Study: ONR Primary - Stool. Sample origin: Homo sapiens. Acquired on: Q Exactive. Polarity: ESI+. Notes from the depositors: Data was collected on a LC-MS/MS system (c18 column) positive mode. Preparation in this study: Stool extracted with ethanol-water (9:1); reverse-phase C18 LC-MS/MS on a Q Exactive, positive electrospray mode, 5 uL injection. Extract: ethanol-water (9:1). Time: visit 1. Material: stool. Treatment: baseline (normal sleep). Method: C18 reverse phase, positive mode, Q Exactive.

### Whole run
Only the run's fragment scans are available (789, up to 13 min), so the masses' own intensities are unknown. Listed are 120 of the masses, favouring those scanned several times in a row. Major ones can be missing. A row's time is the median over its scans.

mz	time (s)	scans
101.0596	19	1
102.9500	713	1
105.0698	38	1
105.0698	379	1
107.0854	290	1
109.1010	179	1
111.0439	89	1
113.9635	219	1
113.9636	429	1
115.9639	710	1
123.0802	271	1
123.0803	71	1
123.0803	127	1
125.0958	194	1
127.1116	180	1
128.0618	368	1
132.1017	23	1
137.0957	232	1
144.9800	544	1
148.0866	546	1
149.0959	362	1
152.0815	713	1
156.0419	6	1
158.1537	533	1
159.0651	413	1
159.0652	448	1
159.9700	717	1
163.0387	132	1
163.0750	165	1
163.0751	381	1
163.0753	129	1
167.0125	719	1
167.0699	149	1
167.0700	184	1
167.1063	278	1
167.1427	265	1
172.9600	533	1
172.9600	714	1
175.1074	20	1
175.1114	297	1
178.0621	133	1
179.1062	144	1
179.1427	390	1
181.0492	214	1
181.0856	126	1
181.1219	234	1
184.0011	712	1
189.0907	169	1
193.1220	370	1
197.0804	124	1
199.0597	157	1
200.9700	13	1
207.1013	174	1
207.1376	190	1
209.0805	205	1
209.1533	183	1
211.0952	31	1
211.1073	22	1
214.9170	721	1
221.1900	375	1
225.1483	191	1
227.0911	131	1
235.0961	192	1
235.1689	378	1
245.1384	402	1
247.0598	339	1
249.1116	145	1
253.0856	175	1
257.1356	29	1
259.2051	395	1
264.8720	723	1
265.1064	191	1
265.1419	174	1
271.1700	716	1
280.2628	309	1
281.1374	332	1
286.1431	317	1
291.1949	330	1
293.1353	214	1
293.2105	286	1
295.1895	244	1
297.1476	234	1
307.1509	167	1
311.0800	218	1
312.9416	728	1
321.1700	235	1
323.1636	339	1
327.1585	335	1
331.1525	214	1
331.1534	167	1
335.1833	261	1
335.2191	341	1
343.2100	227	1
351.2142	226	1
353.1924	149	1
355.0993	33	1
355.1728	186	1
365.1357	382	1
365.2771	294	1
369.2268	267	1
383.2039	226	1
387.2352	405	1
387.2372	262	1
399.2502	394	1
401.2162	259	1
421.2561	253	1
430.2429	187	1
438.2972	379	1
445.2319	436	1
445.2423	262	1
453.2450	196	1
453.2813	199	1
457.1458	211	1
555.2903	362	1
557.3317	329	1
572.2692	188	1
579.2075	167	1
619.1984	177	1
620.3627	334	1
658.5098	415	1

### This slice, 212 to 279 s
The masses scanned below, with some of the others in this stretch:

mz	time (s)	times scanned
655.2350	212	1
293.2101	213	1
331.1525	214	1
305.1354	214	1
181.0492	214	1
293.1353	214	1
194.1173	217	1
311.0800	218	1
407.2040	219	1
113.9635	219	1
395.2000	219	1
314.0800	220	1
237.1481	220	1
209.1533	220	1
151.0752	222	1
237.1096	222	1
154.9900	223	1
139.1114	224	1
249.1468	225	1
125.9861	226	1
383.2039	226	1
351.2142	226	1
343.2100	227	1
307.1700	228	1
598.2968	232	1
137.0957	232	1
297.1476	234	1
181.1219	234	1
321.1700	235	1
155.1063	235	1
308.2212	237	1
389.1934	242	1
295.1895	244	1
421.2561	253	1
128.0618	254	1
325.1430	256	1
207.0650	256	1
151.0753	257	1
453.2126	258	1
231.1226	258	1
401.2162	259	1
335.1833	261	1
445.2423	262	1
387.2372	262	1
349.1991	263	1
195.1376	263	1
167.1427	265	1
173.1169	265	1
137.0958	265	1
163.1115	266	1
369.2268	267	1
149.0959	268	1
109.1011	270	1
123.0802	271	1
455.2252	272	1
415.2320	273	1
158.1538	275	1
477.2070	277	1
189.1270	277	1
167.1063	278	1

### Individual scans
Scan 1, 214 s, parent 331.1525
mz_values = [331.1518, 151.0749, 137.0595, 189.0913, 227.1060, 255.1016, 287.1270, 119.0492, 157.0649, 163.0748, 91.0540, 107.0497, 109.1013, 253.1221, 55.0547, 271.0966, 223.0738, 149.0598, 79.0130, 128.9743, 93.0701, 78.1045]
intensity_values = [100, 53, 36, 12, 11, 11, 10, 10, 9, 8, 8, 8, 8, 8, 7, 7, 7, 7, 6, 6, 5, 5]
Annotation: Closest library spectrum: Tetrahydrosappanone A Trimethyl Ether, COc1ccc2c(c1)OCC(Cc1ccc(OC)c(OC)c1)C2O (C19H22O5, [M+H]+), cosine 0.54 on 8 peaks; too weak to name it. Formula candidates: C19H23O5+, score 0.32. Low-mass fragments fit 137.0595 C8H9O2+, 109.1013 C8H13+, 93.0701 C7H9+, 91.0540 C7H7+, 55.0547 C4H7+. Possible markers: 91.0540 (benzyl or tropylium).

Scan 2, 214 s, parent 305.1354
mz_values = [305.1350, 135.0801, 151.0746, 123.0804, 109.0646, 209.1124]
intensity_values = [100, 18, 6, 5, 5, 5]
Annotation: C15H22NaO5+; most likely C15H22O5 as [M+Na]+. No structure assigned.
Peaks:
109.0646 = C7H9O+ (C8H13NaO4 lost)
123.0804 = C8H11O+ (C7H11NaO4 lost)
135.0801 = C9H11O+ (C6H11NaO4 lost)
151.0746 = C9H11O2+ (C6H11NaO3 lost)
305.1350 = precursor
Chance of each structure for C15H22O5 [M+Na]+:
CC(=O)OC1CCC(C)(C)C23C=CC(C)(OO2)OC13C 35%
CCOC(=O)CC1C2(C=CC13OCC(C)(C)CO3)CO2 9%
none of these 56%

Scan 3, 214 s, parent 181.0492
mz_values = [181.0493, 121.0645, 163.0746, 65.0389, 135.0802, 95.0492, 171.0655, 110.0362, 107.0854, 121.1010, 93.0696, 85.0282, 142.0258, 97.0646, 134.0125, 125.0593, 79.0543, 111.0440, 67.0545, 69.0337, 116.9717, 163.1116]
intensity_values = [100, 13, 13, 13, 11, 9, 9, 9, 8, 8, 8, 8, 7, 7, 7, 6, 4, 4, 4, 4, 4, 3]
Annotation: [M+H-H2O]+ of C9H10O5; probably Syringic acid, COc1cc(C(=O)O)cc(OC)c1O or a near isomer.
Peaks:
65.0389 = C5H5+ (C4H4O4 lost)
67.0545 = C5H7+ (C4H2O4 lost)
69.0337 = C4H5O+ (C5H4O3 lost)
79.0543 = C6H7+ (C3H2O4 lost)
85.0282 = C4H5O2+ (C5H4O2 lost)
93.0696 = C7H9+ (C2O4 lost)
95.0492 = C6H7O+ (C3H2O3 lost)
97.0646 = C6H9O+ (C3O3 lost)
110.0362 = C6H6O2+•
111.0440 = C6H7O2+ (C3H2O2 lost)
125.0593 = C7H9O2+ (C2O2 lost)
142.0258 = C6H6O4+•
181.0493 = precursor
Chance of each structure for C9H10O5 [M+H-H2O]+:
Syringic acid, COc1cc(C(=O)O)cc(OC)c1O 25%
3-Hydroxy-4,5-dimethoxybenzoic acid, COc1cc(C(=O)O)cc(O)c1OC 4%
none of these 71%

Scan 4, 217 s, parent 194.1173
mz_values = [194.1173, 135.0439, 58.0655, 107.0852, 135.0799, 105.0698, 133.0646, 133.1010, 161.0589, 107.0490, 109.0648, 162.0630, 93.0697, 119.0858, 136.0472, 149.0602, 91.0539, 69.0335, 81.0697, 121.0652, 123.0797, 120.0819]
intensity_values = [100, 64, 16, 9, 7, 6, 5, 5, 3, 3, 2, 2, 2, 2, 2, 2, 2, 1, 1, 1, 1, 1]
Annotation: C11H16NO2+; most likely C11H16NO2 as [M]+. No structure assigned.
Peaks:
58.0655 = C3H8N+ (C8H8O2 lost)
105.0698 = C8H9+ (C3H7NO2 lost)
107.0852 = C8H11+ (C3H5NO2 lost)
133.0646 = C9H9O+ (C2H7NO lost)
133.1010 = C10H13+ (CH3NO2 lost)
135.0439 = C8H7O2+ (C3H9N lost)
135.0799 = C9H11O+ (C2H5NO lost)
194.1173 = precursor
Chance of each structure for C11H16NO2 [M]+:
(4-carboxyphenyl)methyl-trimethylazanium, C[N+](C)(C)Cc1ccc(C(=O)O)cc1 51%
(3-carboxyphenyl)methyl-trimethylazanium, C[N+](C)(C)Cc1cccc(C(=O)O)c1 6%
none of these 43%

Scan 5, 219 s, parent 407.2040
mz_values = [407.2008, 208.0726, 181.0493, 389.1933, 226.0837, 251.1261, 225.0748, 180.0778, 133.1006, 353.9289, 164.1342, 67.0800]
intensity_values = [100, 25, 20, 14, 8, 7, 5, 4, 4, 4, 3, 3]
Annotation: Mass differences fit H2O to 389.1933. Low-mass fragments fit 133.1006 C10H13+.

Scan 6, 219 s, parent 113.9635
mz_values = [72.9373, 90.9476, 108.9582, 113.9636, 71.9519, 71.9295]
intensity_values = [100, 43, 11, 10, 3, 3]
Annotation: Likely iron adduct ion: FeC2H4NO+.

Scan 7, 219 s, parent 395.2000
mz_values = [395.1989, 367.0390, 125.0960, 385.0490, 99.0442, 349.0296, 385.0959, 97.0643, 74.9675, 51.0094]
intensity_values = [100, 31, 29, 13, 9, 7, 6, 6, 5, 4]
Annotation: Low-mass fragments fit 125.0960 C8H13O+, 99.0442 C5H7O2+, 97.0643 C6H9O+.

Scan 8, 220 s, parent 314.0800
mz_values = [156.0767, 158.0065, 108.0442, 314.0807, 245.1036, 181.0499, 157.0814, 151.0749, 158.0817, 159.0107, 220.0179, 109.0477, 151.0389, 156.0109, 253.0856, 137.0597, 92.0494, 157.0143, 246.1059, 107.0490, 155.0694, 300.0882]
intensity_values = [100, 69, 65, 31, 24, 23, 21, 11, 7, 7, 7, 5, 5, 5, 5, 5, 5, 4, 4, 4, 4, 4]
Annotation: Low-mass fragments fit 156.0767 C6H10N3O2+, 108.0442 C6H6NO+.

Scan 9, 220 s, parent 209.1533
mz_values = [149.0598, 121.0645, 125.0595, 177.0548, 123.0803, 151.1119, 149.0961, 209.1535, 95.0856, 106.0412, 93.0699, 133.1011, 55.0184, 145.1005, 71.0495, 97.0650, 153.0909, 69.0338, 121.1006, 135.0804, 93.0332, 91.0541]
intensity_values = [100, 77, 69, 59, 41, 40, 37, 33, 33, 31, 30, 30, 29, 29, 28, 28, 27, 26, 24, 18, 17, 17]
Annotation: C13H21O2+; most likely C13H20O2 as [M+H]+. No structure assigned.
Peaks:
55.0184 = C3H3O+ (C10H18O lost)
69.0338 = C4H5O+ (C9H16O lost)
71.0495 = C4H7O+ (C9H14O lost)
91.0541 = C7H7+ (C6H14O2 lost)
93.0332 = C6H5O+ (C7H16O lost)
93.0699 = C7H9+ (C6H12O2 lost)
95.0856 = C7H11+ (C6H10O2 lost)
97.0650 = C6H9O+ (C7H12O lost)
106.0412 = C7H6O+•
121.0645 = C8H9O+ (C5H12O lost)
121.1006 = C9H13+ (C4H8O2 lost)
123.0803 = C8H11O+ (C5H10O lost)
125.0595 = C7H9O2+ (C6H12 lost)
133.1011 = C10H13+ (C3H8O2 lost)
135.0804 = C9H11O+ (C4H10O lost)
145.1005 = C11H13+
149.0961 = C10H13O+ (C3H8O lost)
151.1119 = C10H15O+ (C3H6O lost)
153.0909 = C9H13O2+ (C4H8 lost)
209.1535 = precursor

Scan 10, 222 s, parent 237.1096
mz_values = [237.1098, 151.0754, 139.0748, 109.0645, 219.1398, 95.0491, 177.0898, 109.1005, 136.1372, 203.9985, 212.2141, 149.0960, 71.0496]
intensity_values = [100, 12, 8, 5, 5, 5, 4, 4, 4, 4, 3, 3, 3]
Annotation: C11H18NaO4+; most likely C11H18O4 as [M+Na]+. No structure assigned. This scan alone may not settle the call.
Peaks:
71.0496 = C4H7O+ (C7H11NaO3 lost)
95.0491 = C6H7O+ (C5H11NaO3 lost)
109.0645 = C7H9O+ (C4H9NaO3 lost)
109.1005 = C8H13+ (C3H5NaO4 lost)
139.0748 = C8H11O2+ (C3H7NaO2 lost)
149.0960 = C10H13O+
151.0754 = C9H11O2+
237.1098 = precursor

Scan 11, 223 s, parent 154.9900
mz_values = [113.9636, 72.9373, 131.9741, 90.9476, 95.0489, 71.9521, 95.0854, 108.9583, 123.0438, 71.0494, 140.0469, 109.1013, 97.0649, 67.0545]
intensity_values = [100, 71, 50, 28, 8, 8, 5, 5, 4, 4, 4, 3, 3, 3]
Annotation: Reads as inorganic or metal-containing ion.

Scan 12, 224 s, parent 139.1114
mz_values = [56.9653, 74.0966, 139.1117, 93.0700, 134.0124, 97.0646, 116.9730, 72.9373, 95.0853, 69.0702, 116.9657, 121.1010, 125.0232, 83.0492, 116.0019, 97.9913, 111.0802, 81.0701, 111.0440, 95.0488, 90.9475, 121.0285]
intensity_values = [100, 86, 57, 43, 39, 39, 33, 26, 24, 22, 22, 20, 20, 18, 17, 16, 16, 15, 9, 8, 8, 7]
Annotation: The ion is C9H15O+. Much of the strong signal is not assigned to this ion.

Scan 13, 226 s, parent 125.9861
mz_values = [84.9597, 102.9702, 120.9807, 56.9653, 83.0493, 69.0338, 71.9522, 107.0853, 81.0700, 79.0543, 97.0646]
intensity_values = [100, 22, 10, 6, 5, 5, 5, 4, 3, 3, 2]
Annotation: Likely calcium adduct ion: CaC3H4NO2+.

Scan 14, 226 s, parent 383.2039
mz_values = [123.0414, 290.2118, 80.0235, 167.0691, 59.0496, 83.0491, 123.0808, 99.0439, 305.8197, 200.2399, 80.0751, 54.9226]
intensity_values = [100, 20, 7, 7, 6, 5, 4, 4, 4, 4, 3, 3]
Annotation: Ion formula probably C18H32NaO7+. This scan alone may not settle the call.
Peaks:
59.0496 = C3H7O+
83.0491 = C5H7O+
123.0414 = C5H8NaO2+
123.0808 = C8H11O+
Chance of each structure for C18H32O7 [M+Na]+:
Tributyl citrate, CCCCOC(=O)CC(O)(CC(=O)OCCCC)C(=O)OCCCC 33%
none of these 67%

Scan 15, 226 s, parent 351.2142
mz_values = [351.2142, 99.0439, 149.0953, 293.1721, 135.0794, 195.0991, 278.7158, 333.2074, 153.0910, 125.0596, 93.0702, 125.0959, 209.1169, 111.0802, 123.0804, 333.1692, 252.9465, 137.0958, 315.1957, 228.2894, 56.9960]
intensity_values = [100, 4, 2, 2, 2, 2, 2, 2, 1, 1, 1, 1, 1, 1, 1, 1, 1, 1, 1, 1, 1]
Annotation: Low-mass fragments fit 153.0910 C9H13O2+, 137.0958 C9H13O+, 125.0959 C8H13O+, 125.0596 C7H9O2+, 123.0804 C8H11O+, 111.0802 C7H11O+, 99.0439 C5H7O2+, 93.0702 C7H9+.

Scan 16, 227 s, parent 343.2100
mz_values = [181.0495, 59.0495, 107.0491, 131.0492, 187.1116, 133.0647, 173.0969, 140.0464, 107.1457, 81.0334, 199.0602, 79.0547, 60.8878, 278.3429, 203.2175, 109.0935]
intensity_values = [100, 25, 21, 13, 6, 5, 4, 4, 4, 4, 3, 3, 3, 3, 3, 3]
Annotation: C18H31O6+; most likely C18H30O6 as [M+H]+. No structure assigned. This scan alone may not settle the call.
Peaks:
59.0495 = C3H7O+
107.0491 = C7H7O+
131.0492 = C9H7O+
133.0647 = C9H9O+
173.0969 = C12H13O+
181.0495 = C9H9O4+
187.1116 = C13H15O+

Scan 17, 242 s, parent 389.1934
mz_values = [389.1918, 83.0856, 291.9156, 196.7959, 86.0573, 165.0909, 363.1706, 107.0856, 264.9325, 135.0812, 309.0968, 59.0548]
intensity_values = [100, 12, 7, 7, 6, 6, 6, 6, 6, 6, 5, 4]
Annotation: The ion is C20H30NaO6+. This ion alone may not settle the call.

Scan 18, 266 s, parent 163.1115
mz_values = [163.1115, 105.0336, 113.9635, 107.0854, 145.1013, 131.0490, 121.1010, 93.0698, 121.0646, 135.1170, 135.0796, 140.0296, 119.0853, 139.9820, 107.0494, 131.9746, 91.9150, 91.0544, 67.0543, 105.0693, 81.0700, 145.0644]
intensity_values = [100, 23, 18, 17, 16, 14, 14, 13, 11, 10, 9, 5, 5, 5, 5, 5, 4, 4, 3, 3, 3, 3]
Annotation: The ion is C11H15O+.
Peaks:
67.0543 = C5H7+ (C6H8O lost)
81.0700 = C6H9+ (C5H6O lost)
91.0544 = C7H7+ (C4H8O lost)
93.0698 = C7H9+ (C4H6O lost)
105.0336 = C7H5O+ (C4H10 lost)
105.0693 = C8H9+ (C3H6O lost)
107.0494 = C7H7O+ (C4H8 lost)
107.0854 = C8H11+ (C3H4O lost)
119.0853 = C9H11+ (C2H4O lost)
121.0646 = C8H9O+ (C3H6 lost)
121.1010 = C9H13+ (C2H2O lost)
135.0796 = C9H11O+ (C2H4 lost)
135.1170 = C10H15+ (CO lost)
145.1013 = C11H13+ (H2O lost)
163.1115 = precursor

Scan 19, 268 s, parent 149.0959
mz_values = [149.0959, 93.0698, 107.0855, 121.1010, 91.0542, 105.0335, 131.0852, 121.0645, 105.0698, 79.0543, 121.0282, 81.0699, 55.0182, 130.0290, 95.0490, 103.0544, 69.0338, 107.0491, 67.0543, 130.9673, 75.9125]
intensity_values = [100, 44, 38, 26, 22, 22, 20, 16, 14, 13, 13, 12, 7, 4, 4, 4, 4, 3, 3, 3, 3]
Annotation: The ion is C10H13O+.
Peaks:
55.0182 = C3H3O+ (C7H10 lost)
67.0543 = C5H7+ (C5H6O lost)
69.0338 = C4H5O+ (C6H8 lost)
79.0543 = C6H7+ (C4H6O lost)
81.0699 = C6H9+ (C4H4O lost)
91.0542 = C7H7+ (C3H6O lost)
93.0698 = C7H9+ (C3H4O lost)
95.0490 = C6H7O+ (C4H6 lost)
103.0544 = C8H7+ (C2H6O lost)
105.0335 = C7H5O+ (C3H8 lost)
105.0698 = C8H9+ (C2H4O lost)
107.0491 = C7H7O+ (C3H6 lost)
107.0855 = C8H11+ (C2H2O lost)
121.0645 = C8H9O+ (C2H4 lost)
121.1010 = C9H13+ (CO lost)
131.0852 = C10H11+ (H2O lost)
149.0959 = precursor

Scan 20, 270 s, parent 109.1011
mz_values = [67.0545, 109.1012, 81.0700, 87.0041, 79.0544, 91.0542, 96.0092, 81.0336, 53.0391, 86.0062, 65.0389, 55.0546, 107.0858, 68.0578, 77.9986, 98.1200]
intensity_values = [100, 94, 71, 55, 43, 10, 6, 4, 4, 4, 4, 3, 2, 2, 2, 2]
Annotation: The ion is C8H13+.
Peaks:
67.0545 = C5H7+ (C3H6 lost)
79.0544 = C6H7+ (C2H6 lost)
81.0700 = C6H9+ (C2H4 lost)
109.1012 = precursor

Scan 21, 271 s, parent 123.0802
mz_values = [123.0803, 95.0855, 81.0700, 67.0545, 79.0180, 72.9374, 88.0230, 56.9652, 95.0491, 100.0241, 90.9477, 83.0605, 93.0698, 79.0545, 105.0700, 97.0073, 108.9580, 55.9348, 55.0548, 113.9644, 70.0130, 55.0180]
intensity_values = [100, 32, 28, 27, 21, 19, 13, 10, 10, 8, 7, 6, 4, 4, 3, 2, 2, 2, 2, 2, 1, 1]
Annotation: C8H11O+; most likely C8H10O as [M+H]+. No structure assigned.
Peaks:
55.0548 = C4H7+ (C4H4O lost)
67.0545 = C5H7+ (C3H4O lost)
79.0180 = C5H3O+ (C3H8 lost)
79.0545 = C6H7+ (C2H4O lost)
81.0700 = C6H9+ (C2H2O lost)
93.0698 = C7H9+ (CH2O lost)
95.0491 = C6H7O+ (C2H4 lost)
95.0855 = C7H11+ (CO lost)
105.0700 = C8H9+ (H2O lost)
123.0803 = precursor

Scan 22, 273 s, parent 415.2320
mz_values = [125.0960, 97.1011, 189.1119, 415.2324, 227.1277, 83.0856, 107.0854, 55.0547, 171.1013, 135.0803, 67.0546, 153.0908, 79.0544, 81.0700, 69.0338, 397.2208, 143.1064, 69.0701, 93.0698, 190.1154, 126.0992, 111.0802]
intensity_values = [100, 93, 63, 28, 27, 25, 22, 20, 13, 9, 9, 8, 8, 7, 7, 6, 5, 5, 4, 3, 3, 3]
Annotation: The ion is C21H35O8+.
Peaks:
55.0547 = C4H7+
67.0546 = C5H7+
69.0338 = C4H5O+
69.0701 = C5H9+
79.0544 = C6H7+
81.0700 = C6H9+
83.0856 = C6H11+
93.0698 = C7H9+
97.1011 = C7H13+
107.0854 = C8H11+
125.0960 = C8H13O+
135.0803 = C9H11O+
143.1064 = C8H15O2+
153.0908 = C9H13O2+
171.1013 = C9H15O3+
189.1119 = C9H17O4+
227.1277 = C12H19O4+ (C9H16O4 lost)
397.2208 = C21H33O7+ (H2O lost)
415.2324 = precursor

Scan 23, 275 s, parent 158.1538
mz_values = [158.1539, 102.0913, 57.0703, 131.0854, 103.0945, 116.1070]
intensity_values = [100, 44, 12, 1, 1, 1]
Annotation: C9H20NO+; most likely C9H19NO as [M+H]+. No structure assigned.
Peaks:
57.0703 = C4H9+ (C5H11NO lost)
102.0913 = C5H12NO+ (C4H8 lost)
158.1539 = precursor

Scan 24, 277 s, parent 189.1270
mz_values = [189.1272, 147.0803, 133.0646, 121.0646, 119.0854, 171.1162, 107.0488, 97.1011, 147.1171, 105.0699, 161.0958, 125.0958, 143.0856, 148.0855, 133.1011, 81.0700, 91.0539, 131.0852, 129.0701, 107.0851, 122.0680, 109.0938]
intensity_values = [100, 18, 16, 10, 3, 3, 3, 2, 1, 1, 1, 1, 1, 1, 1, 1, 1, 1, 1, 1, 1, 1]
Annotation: The ion is C13H17O+.
Peaks:
81.0700 = C6H9+ (C7H8O lost)
91.0539 = C7H7+ (C6H10O lost)
97.1011 = C7H13+ (C6H4O lost)
105.0699 = C8H9+ (C5H8O lost)
107.0488 = C7H7O+ (C6H10 lost)
119.0854 = C9H11+ (C4H6O lost)
121.0646 = C8H9O+ (C5H8 lost)
125.0958 = C8H13O+ (C5H4 lost)
131.0852 = C10H11+ (C3H6O lost)
133.0646 = C9H9O+ (C4H8 lost)
133.1011 = C10H13+ (C3H4O lost)
143.0856 = C11H11+ (C2H6O lost)
147.0803 = C10H11O+ (C3H6 lost)
147.1171 = C11H15+ (C2H2O lost)
161.0958 = C11H13O+ (C2H4 lost)
171.1162 = C13H15+ (H2O lost)
189.1272 = precursor

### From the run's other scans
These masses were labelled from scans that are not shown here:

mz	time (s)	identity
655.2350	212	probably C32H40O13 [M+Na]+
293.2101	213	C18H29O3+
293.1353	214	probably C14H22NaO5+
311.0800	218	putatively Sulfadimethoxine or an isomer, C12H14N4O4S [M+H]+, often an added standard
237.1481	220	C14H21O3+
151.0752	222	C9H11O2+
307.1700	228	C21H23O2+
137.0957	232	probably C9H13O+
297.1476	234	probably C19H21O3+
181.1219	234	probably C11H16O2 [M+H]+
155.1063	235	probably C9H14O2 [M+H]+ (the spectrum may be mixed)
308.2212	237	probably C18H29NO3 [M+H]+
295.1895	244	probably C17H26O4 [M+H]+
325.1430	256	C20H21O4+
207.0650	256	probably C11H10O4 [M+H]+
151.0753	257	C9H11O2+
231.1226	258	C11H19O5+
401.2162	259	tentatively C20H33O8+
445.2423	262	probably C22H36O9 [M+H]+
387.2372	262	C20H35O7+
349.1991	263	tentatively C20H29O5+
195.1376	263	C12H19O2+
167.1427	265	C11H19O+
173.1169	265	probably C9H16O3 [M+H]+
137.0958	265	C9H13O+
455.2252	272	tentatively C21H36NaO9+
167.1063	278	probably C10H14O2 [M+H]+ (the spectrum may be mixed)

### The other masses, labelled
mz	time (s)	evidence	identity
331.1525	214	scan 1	unknown
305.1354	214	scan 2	probably C15H22O5 [M+Na]+
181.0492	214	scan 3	likely Syringic acid or an isomer, C9H10O5 [M+H-H2O]+
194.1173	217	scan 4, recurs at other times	probably C11H16NO2 [M]+ (perhaps background, or a peak's tail)
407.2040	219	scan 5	unknown
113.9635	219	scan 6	probably an iron adduct ion
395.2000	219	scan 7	unknown
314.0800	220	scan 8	unknown
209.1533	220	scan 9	probably C13H20O2 [M+H]+
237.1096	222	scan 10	probably C11H18O4 [M+Na]+
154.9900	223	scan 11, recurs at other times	probably an inorganic or metal-containing ion (perhaps background, or a peak's tail)
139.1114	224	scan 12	probably C9H15O+ (the spectrum may be mixed)
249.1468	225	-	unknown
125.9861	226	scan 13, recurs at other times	probably a calcium adduct ion (perhaps background, or a peak's tail)
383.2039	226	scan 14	tentatively C18H32NaO7+
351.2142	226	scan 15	unknown
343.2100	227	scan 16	probably C18H30O6 [M+H]+
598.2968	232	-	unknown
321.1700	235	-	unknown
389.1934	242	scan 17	probably C20H30NaO6+
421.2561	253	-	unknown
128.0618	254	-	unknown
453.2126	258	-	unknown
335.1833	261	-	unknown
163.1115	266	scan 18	C11H15O+
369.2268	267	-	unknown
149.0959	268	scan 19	C10H13O+
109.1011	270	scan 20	C8H13+
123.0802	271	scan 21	probably C8H10O [M+H]+
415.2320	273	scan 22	C21H35O8+
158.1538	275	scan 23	probably C9H19NO [M+H]+
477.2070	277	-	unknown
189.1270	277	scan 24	C13H17O+